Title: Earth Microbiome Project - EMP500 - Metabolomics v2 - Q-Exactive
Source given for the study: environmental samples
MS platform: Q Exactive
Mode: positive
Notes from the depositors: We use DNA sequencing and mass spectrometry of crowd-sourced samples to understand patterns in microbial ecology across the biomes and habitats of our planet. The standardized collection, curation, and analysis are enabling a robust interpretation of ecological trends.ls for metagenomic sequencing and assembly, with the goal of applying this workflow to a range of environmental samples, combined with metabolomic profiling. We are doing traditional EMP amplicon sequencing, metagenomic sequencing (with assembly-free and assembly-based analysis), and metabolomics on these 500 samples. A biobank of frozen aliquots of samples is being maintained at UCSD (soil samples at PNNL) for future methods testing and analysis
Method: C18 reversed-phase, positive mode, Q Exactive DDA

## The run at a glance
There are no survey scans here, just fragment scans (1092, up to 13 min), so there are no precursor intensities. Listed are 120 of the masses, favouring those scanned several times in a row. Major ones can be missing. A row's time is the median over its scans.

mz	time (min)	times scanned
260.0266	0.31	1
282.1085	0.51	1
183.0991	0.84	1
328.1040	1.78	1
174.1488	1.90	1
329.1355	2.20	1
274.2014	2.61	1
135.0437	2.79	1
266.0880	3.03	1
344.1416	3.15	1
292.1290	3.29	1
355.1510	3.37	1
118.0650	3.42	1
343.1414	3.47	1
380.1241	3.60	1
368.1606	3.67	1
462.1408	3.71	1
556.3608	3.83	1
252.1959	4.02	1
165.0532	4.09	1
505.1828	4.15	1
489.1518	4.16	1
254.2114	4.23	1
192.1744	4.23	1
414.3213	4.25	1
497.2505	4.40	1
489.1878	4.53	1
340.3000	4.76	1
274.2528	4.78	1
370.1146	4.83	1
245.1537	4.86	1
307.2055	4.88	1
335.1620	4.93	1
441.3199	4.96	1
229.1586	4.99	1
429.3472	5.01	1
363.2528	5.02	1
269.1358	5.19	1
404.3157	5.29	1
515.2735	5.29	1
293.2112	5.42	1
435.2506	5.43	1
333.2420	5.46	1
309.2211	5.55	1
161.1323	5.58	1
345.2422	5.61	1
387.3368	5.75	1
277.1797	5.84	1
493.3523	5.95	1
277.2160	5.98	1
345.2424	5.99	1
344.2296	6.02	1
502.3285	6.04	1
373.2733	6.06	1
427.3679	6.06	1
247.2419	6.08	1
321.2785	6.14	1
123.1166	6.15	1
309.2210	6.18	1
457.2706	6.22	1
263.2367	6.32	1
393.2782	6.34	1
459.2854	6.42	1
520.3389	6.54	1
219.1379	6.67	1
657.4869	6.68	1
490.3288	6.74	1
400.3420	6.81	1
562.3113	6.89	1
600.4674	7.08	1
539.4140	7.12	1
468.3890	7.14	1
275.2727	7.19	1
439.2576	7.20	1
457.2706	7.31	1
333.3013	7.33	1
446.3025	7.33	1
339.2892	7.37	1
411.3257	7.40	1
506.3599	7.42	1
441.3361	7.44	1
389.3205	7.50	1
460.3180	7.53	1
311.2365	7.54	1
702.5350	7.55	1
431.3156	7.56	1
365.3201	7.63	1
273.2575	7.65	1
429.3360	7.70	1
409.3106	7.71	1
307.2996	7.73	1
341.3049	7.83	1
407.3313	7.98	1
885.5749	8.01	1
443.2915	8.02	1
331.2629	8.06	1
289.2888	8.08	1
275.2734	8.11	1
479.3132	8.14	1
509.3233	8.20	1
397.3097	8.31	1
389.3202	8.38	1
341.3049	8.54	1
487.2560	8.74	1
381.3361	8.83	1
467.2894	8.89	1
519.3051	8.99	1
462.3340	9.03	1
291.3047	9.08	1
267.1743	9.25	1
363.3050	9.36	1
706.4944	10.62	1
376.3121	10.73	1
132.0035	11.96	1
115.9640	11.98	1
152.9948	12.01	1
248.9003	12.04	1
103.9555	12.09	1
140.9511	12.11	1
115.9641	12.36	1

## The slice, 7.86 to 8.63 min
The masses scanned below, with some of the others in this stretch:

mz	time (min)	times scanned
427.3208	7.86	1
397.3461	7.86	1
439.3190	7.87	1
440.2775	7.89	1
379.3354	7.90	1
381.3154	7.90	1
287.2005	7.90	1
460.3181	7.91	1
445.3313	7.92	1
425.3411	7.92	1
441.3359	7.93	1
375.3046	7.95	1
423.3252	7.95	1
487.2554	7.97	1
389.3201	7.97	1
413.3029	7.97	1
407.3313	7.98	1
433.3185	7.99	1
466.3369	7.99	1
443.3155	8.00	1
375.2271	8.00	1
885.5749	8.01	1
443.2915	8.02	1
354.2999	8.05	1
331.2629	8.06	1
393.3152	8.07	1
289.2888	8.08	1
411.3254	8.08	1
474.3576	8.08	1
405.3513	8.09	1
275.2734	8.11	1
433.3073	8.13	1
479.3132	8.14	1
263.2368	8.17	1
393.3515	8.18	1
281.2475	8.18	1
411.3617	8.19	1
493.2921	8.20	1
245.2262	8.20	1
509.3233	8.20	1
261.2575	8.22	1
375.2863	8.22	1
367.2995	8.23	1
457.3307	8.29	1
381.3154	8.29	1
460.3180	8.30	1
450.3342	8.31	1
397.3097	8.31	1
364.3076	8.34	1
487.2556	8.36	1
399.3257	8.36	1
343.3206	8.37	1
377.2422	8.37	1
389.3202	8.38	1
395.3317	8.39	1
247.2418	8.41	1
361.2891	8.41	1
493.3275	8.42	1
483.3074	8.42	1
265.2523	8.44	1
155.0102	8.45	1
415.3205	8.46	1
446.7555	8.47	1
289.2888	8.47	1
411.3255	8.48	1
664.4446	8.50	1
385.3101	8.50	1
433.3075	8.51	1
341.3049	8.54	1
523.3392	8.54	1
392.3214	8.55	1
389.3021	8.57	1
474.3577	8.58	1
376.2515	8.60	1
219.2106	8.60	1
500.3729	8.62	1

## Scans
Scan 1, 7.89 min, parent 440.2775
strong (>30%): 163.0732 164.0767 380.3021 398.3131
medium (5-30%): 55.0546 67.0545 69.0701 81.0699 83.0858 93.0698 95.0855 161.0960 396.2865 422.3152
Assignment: Neutral losses: CO2 to 396.2865. Low-mass fragments fit 95.0855 C7H11+, 83.0858 C6H11+, 81.0699 C6H9+, 69.0701 C5H9+, 55.0546 C4H7+.

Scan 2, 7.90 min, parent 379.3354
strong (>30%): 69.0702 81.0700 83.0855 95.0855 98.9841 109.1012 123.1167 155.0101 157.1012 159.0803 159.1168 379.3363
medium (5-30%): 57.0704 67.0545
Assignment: Ion formula C28H43+; adduct and structure open. This scan alone may not settle the call.
Ranked candidates: Cc1c2c(cc3c1CCC1(C)C3CCC1C(C)CCC(C)C(C)C)CC(O)CC2 as [M+H-H2O]+ 9% | CC(C)C(C)CCC(C)C1CCC2C3=C(CCC21C)C1(C)CCC(O)CC1=CC3O as [M+H-2H2O]+ (in silico) 4% | something else 87%

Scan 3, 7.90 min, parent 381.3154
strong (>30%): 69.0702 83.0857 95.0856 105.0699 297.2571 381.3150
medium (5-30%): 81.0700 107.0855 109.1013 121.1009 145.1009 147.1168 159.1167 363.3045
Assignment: Ion formula probably C27H41O+.
Ranked candidates for C27H44O3 [M+H-2H2O]+: Paricalcitol, CC(C=CC(C)C(C)(C)O)C1CCC2C(=CC=C3CC(O)CC(O)C3)CCCC21C 10% | C=C1CCC(O)C(O)C1=CC=C1CCCC2(C)C1CCC2C(C)CCCC(C)(C)O 5% | CC(C=CCCC(C)(C)O)C1CCC2C(=CC=C3CC(O)CC(O)C3)CCCC21C 4% | Secalciferol, C=C1CCC(O)CC1=CC=C1CCCC2(C)C1CCC2C(C)CCC(O)C(C)(C)O 3% | something else 78%

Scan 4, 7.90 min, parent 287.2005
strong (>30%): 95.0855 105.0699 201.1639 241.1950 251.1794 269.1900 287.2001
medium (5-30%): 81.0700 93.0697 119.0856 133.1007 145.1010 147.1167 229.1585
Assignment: Ion formula C19H27O2+; adduct and structure open.

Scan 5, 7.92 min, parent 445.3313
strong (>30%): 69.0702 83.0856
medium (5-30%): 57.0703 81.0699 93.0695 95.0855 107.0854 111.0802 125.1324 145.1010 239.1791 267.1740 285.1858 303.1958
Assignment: Ion C28H45O4+, likely [M+H]+ of C28H44O4; structure open.

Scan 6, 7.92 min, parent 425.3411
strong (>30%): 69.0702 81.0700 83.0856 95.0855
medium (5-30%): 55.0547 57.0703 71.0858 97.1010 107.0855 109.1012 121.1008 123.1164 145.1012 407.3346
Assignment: Ion formula C29H45O2+; adduct and structure open.

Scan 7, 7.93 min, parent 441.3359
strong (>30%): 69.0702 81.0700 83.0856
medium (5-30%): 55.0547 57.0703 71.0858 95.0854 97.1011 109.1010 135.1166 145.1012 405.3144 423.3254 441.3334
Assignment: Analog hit: Ergosterol peroxide | CC(C)C(C)C=CC(C)C1CCC2C1(C)CCC1C23C=CC2(CC(O)CCC12C)OO3 | [M+H]+ | delta +12.0000 | +C. Likely C29H44O3, observed as [M+H]+. The formula is firmer than the structure.

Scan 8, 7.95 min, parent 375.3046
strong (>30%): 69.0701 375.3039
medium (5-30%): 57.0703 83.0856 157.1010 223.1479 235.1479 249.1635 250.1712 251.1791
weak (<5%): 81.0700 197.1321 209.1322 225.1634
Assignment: Ion formula C28H39+; adduct and structure open.

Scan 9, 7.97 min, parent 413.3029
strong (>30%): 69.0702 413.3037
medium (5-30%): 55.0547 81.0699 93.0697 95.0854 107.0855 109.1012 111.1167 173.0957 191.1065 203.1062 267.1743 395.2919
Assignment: Ion formula C27H41O3+; adduct and structure open. Class: Steroids and steroid derivatives.

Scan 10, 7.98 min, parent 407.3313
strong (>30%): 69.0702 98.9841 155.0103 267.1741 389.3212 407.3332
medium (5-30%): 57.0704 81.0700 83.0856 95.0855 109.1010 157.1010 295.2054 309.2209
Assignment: Neutral losses: H2O to 389.3212. Low-mass fragments fit 157.1010 C12H13+, 109.1010 C8H13+, 95.0855 C7H11+, 83.0856 C6H11+, 69.0702 C5H9+.

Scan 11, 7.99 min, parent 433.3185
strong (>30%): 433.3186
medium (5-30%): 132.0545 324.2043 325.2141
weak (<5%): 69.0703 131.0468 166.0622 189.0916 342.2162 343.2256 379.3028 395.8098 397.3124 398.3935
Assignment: Low-mass fragments fit 69.0703 C5H9+.

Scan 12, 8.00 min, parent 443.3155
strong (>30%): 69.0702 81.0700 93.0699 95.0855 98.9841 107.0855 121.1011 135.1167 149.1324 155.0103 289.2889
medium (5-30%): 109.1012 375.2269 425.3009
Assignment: Ion C28H43O4+, likely [M+H]+ of C28H42O4; structure open. This scan alone may not settle the call.

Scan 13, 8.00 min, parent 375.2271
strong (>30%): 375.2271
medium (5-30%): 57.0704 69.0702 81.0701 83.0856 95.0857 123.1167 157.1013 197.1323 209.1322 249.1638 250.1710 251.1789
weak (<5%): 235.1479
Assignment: Low-mass fragments fit 157.1013 C12H13+, 123.1167 C9H15+, 83.0856 C6H11+, 81.0701 C6H9+, 69.0702 C5H9+. Formula candidates: C21H31N2O4+, score 0.44.

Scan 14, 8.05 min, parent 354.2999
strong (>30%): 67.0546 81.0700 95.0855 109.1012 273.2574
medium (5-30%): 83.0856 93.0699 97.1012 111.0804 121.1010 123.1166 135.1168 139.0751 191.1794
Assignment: Ion formula C21H40NO3+; adduct and structure open.

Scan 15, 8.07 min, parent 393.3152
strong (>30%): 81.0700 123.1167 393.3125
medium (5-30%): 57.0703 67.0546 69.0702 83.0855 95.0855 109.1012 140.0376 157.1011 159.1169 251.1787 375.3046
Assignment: Ion formula C28H41O+; adduct and structure open. Class: Steroids and steroid derivatives.

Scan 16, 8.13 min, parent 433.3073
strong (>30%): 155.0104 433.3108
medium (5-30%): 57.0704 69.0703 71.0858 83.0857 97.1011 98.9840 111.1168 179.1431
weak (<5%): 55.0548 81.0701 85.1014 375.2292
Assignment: Low-mass fragments fit 111.1168 C8H15+, 97.1011 C7H13+, 83.0857 C6H11+, 71.0858 C5H11+, 69.0703 C5H9+. Formula candidates: C23H46O5P+, score 0.21.

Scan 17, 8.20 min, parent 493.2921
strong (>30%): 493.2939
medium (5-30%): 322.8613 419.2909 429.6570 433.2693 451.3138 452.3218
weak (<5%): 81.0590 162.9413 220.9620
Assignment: Neutral losses: C2H2O3 to 419.2909. Ion formula C29H42NaO5+; adduct and structure open. This ion alone may not settle the call.

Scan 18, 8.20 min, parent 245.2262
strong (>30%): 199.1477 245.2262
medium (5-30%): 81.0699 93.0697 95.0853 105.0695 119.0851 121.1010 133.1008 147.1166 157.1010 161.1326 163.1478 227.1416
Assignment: Ion formula C18H29+; adduct and structure open.
Ranked candidates for C18H30O [M+H-H2O]+: octadeca-7,9,12,15-tetraen-6-ol, CCC=CCC=CCC=CC=CC(O)CCCCC 25% | octadeca-3,6,10,12-tetraen-9-ol, CCC=CCC=CCC(O)C=CC=CCCCCC 6% | octadeca-4,6,9,12-tetraen-3-ol, CCCCCC=CCC=CCC=CC=CC(O)CC 4% | something else 65%

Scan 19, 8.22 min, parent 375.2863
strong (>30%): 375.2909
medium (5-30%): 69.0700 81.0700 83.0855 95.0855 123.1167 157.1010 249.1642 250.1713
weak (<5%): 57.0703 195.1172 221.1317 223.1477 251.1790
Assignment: Low-mass fragments fit 157.1010 C12H13+, 123.1167 C9H15+, 95.0855 C7H11+, 81.0700 C6H9+, 69.0700 C5H9+.

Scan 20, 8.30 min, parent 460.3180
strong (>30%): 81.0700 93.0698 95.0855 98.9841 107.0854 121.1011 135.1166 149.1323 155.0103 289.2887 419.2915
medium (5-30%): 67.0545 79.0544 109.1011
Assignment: Ion formula probably C29H43NNaO2+. This ion alone may not settle the call.

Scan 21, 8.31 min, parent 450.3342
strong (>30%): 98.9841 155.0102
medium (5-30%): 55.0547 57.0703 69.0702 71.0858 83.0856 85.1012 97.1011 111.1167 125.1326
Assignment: Assigned product ions: 155.0102 C3H8O5P+, 111.1167 C8H15+, 98.9841 H4O4P+, 97.1011 C7H13+, 83.0856 C6H11+, 69.0702 C5H9+. Ion formula probably C23H49NO5P+.

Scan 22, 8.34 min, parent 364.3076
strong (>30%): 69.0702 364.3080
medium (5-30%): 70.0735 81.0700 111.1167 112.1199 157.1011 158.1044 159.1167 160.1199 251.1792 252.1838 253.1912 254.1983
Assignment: Ion formula probably C27H39+. The selected precursor is its M+1 isotope peak.

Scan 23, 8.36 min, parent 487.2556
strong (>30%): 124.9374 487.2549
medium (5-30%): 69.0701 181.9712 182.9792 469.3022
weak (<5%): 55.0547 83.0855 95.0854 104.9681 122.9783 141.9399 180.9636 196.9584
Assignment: Low-mass fragments fit 83.0855 C6H11+, 69.0701 C5H9+.

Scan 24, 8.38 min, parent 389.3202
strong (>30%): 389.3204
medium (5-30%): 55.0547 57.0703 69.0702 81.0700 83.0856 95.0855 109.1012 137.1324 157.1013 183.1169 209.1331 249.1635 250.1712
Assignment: Assigned ions: 249.1635 C19H21+, 137.1324 C10H17+, 83.0856 C6H11+, 69.0702 C5H9+. Ion formula probably C29H41+.

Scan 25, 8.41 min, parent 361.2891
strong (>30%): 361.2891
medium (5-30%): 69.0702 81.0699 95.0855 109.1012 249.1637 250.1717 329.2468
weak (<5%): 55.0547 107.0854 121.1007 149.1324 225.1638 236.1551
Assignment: Ion formula probably C27H37+.

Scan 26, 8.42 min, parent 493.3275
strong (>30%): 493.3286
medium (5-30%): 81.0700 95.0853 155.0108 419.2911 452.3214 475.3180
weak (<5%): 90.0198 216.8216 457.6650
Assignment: Neutral losses: H2O to 475.3180. Ion formula probably C30H46NaO4+. This scan alone may not settle the call.

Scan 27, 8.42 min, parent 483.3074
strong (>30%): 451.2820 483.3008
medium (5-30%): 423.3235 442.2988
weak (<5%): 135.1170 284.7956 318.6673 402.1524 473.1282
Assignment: Neutral losses: CH4O to 451.2820. Ion formula probably C28H44NaO5+. This ion alone may not settle the call.

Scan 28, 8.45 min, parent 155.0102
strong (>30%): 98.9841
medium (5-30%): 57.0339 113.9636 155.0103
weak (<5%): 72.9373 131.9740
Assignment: Neutral losses: H3PO4 to 57.0339. Peaks explained: 98.9841 H4O4P+, 57.0339 C3H5O+. Ion formula C3H8O5P+; adduct and structure open.

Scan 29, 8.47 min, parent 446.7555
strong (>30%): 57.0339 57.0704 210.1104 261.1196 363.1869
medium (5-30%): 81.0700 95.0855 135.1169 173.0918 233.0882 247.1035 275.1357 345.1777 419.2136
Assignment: Low-mass fragments fit 173.0918 C7H13N2O3+, 135.1169 C10H15+, 95.0855 C7H11+, 81.0700 C6H9+, 57.0339 C3H5O+.

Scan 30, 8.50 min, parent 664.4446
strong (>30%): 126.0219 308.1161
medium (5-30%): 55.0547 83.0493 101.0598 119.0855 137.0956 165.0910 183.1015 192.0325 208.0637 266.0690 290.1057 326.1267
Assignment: Low-mass fragments fit 165.0910 C10H13O2+, 137.0956 C9H13O+, 119.0855 C9H11+, 101.0598 C5H9O2+, 83.0493 C5H7O+. Formula candidates: C34H66NO9S+, score 0.09.

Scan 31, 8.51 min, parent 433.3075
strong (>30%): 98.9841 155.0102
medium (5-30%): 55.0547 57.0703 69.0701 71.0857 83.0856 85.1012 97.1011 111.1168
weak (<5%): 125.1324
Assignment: Low-mass fragments fit 111.1168 C8H15+, 97.1011 C7H13+, 83.0856 C6H11+, 71.0857 C5H11+, 69.0701 C5H9+. Formula candidates: C23H46O5P+, score 0.43.

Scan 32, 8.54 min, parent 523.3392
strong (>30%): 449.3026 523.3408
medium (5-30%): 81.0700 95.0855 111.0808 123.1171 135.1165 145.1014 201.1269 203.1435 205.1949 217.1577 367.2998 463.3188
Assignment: Neutral losses: C2H4O2 to 463.3188. Low-mass fragments fit 145.1014 C11H13+, 135.1165 C10H15+, 111.0808 C7H11O+, 95.0855 C7H11+, 81.0700 C6H9+.

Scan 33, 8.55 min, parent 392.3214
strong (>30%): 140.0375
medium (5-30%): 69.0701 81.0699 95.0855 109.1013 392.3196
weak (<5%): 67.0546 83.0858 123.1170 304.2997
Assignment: Low-mass fragments fit 109.1013 C8H13+, 95.0855 C7H11+, 81.0699 C6H9+, 69.0701 C5H9+.

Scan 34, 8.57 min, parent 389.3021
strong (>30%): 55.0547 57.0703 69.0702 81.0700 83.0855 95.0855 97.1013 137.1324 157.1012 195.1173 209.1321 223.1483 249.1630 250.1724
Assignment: Low-mass fragments fit 157.1012 C12H13+, 95.0855 C7H11+, 83.0855 C6H11+, 81.0700 C6H9+, 69.0702 C5H9+. Formula candidates: C23H42NaO3+, score 0.09.

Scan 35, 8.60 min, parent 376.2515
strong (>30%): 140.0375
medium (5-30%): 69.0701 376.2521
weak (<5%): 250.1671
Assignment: Tentatively 2-[[(Z)-hexadec-9-enoyl]-methylamino]ethanesulfonic acid, CCCCCCC=CCCCCCCCC(=O)N(C)CCS(=O)(=O)O or a related isomer (C19H37NO4S, [M+H]+).
Ranked candidates for C19H37NO4S [M+H]+: 2-[[(Z)-hexadec-9-enoyl]-methylamino]ethanesulfonic acid, CCCCCCC=CCCCCCCCC(=O)N(C)CCS(=O)(=O)O 45% | something else 55%

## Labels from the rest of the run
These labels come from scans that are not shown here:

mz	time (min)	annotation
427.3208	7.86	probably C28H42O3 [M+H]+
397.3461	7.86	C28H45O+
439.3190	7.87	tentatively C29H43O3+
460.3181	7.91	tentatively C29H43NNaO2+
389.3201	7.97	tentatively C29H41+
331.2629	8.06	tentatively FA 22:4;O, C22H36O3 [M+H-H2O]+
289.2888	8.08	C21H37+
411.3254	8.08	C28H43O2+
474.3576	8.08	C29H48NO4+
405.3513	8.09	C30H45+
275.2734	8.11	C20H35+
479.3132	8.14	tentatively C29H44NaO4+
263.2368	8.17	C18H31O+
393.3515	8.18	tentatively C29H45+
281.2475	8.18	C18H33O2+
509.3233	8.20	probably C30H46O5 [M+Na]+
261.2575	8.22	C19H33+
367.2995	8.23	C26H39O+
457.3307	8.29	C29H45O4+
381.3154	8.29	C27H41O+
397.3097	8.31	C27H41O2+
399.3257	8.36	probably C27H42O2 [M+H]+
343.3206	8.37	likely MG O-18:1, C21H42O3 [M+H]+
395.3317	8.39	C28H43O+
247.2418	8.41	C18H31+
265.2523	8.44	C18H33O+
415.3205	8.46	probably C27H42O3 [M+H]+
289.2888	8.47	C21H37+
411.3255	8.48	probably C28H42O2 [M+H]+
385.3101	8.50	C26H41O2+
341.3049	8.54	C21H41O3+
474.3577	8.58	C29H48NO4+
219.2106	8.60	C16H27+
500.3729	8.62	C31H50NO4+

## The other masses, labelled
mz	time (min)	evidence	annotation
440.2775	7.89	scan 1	unknown
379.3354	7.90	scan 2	probably C28H43+
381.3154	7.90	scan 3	tentatively C27H41O+
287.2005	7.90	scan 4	C19H27O2+
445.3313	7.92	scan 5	probably C28H44O4 [M+H]+
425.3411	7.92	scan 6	C29H45O2+
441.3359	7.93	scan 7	probably C29H44O3 [M+H]+
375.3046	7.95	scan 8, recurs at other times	C28H39+ (perhaps background, or a peak's tail)
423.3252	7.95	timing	probably [M+H-H2O]+ of the molecule that gives 441.3359 (C29H44O3)
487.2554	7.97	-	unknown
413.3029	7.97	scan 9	C27H41O3+
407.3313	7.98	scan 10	unknown
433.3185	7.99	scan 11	unknown
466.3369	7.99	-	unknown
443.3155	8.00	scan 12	probably C28H42O4 [M+H]+
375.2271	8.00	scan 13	unknown
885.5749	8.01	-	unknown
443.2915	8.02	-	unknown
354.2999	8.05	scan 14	C21H40NO3+
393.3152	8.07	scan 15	C28H41O+
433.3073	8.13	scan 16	unknown
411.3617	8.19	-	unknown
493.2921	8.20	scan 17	probably C29H42NaO5+
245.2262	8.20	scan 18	C18H29+
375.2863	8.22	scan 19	unknown
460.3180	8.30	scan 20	tentatively C29H43NNaO2+
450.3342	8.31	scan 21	tentatively C23H49NO5P+
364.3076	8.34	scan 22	perhaps an isotope peak of C27H39+
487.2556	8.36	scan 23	unknown
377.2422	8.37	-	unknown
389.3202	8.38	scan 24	tentatively C29H41+
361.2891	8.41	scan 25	tentatively C27H37+
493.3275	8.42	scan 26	tentatively C30H46NaO4+
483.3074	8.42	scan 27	tentatively C28H44NaO5+
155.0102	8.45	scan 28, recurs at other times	C3H8O5P+ (perhaps background, or a peak's tail)
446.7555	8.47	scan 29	unknown
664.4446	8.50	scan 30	unknown
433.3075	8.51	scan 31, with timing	probably [M+Na]+ of the molecule that gives 411.3255 (C28H42O2)
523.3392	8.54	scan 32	unknown
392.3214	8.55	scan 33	unknown
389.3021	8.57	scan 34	unknown
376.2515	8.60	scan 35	tentatively 2-[[(Z)-hexadec-9-enoyl]-methylamino]ethanesulfonic acid or an isomer, C19H37NO4S [M+H]+, usually a lab contaminant

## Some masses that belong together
- At 7.93 min, 2 masses probably come from one molecule, C29H44O3: 441.3359 [M+H]+ and 423.3252 [M+H-H2O]+.
- At 8.48 min, 2 masses probably come from one molecule, C28H42O2: 411.3255 [M+H]+ and 433.3075 [M+Na]+.